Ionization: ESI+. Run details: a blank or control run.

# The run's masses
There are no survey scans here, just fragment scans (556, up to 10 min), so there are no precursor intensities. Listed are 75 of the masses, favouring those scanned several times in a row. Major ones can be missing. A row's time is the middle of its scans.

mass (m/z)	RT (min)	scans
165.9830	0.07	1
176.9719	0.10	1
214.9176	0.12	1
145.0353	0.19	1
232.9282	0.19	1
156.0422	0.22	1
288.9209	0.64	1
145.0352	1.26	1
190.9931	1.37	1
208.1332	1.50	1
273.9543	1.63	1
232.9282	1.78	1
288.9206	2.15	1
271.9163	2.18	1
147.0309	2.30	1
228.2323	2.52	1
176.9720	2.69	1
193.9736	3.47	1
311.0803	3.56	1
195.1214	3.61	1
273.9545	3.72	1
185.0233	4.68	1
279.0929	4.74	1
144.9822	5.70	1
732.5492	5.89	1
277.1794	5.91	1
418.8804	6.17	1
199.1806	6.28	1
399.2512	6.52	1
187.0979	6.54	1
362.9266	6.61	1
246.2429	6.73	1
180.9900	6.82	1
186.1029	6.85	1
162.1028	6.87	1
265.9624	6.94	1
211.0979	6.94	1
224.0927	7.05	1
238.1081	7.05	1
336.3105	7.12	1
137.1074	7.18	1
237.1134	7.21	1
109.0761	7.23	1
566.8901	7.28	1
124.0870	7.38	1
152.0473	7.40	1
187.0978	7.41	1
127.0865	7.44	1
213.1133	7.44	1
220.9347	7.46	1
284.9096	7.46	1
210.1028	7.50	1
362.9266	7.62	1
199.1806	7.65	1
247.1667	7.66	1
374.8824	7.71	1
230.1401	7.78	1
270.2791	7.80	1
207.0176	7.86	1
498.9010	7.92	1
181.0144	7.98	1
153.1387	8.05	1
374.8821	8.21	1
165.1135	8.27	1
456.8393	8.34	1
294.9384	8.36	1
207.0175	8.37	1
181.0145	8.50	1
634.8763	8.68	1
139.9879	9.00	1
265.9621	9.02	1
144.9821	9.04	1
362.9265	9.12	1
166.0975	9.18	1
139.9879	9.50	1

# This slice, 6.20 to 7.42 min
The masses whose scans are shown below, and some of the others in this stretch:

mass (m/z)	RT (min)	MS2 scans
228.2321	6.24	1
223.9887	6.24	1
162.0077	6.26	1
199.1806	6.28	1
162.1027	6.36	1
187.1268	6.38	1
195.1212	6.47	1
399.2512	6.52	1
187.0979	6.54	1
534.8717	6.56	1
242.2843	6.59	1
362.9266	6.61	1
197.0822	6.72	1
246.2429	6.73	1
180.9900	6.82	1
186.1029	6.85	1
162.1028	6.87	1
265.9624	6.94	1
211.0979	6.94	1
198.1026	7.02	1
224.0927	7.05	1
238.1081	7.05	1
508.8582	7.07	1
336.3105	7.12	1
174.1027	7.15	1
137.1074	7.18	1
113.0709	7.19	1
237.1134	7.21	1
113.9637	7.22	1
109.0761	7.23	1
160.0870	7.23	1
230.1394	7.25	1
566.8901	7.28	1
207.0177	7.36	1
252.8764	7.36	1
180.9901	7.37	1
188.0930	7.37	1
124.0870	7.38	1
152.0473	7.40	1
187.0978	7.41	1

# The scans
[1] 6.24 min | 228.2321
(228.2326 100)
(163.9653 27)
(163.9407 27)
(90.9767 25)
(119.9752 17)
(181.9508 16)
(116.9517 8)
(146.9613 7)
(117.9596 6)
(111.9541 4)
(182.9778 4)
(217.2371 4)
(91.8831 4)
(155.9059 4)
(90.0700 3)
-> Best ion formula, uncertain: C14H30NO+. This ion alone may not settle the call. Much of the strong signal is not assigned to this ion.

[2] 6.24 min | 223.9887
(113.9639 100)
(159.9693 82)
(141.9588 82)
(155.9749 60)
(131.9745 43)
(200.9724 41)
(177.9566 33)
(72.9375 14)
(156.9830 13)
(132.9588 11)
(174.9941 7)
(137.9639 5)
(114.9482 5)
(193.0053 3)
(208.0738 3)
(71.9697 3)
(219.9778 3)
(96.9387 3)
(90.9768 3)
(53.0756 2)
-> Likely inorganic or metal-containing ion.

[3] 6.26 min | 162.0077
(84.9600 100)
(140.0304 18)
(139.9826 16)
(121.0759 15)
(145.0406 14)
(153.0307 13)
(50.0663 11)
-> Likely inorganic or metal-containing ion.

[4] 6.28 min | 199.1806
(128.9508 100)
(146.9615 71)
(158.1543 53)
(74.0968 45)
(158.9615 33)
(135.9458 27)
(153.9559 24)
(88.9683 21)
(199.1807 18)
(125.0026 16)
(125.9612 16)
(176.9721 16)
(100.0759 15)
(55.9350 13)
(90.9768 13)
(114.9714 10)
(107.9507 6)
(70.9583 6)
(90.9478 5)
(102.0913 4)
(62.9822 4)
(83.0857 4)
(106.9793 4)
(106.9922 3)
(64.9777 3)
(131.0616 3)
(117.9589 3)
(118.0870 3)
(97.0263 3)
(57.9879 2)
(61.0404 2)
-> Assigned product ions: 158.1543 C9H20NO+, 102.0913 C5H12NO+, 100.0759 C5H10NO+, 74.0968 C4H12N+. Best ion formula, uncertain: C11H23N2O+. Much of the strong signal is not assigned to this ion.

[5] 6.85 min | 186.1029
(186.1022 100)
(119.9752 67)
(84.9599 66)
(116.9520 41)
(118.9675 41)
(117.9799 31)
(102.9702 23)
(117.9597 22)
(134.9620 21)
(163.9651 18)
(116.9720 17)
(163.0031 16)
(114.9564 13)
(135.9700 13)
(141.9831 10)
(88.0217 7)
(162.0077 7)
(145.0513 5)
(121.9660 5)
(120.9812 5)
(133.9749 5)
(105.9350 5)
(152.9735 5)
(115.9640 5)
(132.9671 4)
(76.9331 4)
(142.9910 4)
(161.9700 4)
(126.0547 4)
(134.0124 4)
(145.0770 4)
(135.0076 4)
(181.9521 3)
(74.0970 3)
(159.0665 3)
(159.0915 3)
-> Likely inorganic or metal-containing ion.

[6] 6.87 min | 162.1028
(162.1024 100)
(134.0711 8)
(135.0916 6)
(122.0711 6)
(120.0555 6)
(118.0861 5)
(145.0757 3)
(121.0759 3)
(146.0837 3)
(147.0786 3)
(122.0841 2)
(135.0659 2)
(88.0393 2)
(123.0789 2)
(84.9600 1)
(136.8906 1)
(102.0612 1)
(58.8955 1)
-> Assigned product ions: 135.0916 C8H11N2+, 134.0711 C7H8N3+, 122.0711 C6H8N3+, 120.0555 C6H6N3+. The ion is C9H12N3+.

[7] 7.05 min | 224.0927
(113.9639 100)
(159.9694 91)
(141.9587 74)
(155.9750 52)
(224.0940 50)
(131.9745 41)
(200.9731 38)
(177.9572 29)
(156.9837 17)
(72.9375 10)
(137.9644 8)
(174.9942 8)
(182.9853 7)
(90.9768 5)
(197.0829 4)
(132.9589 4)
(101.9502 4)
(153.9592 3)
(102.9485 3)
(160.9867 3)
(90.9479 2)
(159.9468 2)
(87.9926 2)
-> Likely inorganic or metal-containing ion.

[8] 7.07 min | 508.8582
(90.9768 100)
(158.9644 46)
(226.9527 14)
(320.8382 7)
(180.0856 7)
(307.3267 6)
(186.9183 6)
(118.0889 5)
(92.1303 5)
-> Likely inorganic or metal-containing ion.

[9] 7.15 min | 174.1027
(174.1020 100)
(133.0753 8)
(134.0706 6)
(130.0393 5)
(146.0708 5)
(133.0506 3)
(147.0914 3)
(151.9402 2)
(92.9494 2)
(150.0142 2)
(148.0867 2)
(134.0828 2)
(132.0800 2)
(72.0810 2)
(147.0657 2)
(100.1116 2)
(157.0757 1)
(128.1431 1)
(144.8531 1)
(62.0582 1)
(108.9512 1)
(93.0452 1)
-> Assigned product ions: 146.0708 C8H8N3+, 134.0706 C7H8N3+, 133.0753 C8H9N2+, 130.0393 C7H4N3+. The ion is C10H12N3+.

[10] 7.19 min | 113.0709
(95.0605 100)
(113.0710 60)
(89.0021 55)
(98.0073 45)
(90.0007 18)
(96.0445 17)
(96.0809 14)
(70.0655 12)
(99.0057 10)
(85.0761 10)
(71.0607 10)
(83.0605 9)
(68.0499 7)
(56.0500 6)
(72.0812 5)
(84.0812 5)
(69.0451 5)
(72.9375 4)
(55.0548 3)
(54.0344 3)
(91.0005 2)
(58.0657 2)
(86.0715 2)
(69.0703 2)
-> Neutral losses: NH3 to 96.0445, H2O to 95.0605, CO to 85.0761, HNCO to 70.0655. C5H9N2O+; most likely C5H8N2O as [M+H]+. No structure assigned.

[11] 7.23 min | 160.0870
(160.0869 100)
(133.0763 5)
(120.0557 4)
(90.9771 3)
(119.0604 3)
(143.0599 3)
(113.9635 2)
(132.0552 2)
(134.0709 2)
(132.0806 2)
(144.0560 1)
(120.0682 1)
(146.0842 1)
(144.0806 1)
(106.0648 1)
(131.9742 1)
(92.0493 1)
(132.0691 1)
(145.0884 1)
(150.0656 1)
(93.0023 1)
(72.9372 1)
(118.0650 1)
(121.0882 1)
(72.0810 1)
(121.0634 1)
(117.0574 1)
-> Assigned ions: 143.0599 C9H7N2+, 134.0709 C7H8N3+, 133.0763 C8H9N2+, 132.0552 C7H6N3+, 120.0557 C6H6N3+, 119.0604 C7H7N2+. The ion is C9H10N3+.

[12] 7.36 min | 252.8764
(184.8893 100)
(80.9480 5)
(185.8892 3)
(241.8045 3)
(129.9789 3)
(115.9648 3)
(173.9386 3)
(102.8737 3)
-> Likely inorganic or metal-containing ion.

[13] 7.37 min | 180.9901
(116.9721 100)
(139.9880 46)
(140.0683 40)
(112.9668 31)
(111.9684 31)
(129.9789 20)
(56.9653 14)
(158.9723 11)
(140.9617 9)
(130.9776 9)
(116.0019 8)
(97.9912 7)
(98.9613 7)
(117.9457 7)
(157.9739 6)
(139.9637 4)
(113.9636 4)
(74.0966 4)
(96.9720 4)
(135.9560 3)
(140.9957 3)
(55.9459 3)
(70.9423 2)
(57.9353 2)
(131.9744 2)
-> Likely inorganic or metal-containing ion.

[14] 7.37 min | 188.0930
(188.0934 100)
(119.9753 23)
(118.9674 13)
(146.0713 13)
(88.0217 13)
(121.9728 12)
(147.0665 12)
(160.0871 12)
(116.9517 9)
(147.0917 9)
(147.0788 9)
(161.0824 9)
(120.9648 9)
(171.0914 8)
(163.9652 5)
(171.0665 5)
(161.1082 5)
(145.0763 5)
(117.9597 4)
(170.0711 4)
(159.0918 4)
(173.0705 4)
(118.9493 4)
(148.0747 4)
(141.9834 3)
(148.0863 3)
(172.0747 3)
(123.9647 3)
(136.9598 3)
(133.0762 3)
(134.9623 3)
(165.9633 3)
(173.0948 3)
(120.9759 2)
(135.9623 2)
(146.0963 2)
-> Neutral losses: NH3 to 171.0665, HCN to 161.0824. Best ion formula, uncertain: C9H10N5+. The call may need more than this one scan.

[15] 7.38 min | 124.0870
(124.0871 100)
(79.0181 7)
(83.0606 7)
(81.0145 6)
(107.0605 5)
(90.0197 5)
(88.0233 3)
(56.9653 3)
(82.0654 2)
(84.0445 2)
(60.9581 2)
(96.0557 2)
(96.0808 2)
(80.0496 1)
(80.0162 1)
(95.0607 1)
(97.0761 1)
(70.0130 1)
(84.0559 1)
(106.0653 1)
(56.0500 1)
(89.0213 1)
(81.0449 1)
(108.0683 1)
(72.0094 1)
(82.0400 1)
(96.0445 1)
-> Neutral losses: NH3 to 107.0605, HCN to 97.0761, C2H4 to 96.0557, C3H6 to 82.0400. Fragment formulas: 107.0605 C6H7N2+, 83.0606 C4H7N2+. The ion is C6H10N3+.

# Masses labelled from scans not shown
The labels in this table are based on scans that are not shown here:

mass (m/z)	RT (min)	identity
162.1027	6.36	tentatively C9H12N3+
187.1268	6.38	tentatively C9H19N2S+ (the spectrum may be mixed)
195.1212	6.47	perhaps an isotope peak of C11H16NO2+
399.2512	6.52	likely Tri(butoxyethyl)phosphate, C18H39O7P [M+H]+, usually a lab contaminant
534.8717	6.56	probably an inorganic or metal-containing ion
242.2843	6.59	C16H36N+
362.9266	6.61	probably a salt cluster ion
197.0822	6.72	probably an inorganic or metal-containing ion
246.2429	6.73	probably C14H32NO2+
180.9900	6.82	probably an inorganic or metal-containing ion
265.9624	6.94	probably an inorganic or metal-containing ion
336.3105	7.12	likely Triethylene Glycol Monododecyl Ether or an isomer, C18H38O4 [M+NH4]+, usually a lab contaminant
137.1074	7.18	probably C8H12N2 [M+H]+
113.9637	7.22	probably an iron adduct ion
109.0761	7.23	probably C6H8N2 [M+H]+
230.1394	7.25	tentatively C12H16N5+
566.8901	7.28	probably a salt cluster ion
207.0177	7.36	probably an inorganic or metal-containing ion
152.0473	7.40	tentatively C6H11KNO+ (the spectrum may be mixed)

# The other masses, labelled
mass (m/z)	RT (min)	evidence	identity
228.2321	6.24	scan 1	tentatively C14H30NO+ (the spectrum may be mixed)
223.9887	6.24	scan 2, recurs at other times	probably an inorganic or metal-containing ion (perhaps background, or a peak's tail)
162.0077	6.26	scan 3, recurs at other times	probably an inorganic or metal-containing ion (perhaps background, or a peak's tail)
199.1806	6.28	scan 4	tentatively C11H23N2O+ (the spectrum may be mixed)
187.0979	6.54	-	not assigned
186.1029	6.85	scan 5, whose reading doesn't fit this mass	not assigned
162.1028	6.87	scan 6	C9H12N3+
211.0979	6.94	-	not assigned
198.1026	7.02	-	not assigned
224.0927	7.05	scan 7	probably an inorganic or metal-containing ion
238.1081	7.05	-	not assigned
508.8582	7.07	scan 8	probably an inorganic or metal-containing ion
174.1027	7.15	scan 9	C10H12N3+
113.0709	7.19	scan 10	probably C5H8N2O [M+H]+
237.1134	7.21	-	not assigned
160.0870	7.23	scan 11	C9H10N3+
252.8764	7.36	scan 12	probably an inorganic or metal-containing ion
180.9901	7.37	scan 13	probably an inorganic or metal-containing ion
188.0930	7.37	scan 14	tentatively C9H10N5+
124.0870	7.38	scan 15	probably C6H10N3+
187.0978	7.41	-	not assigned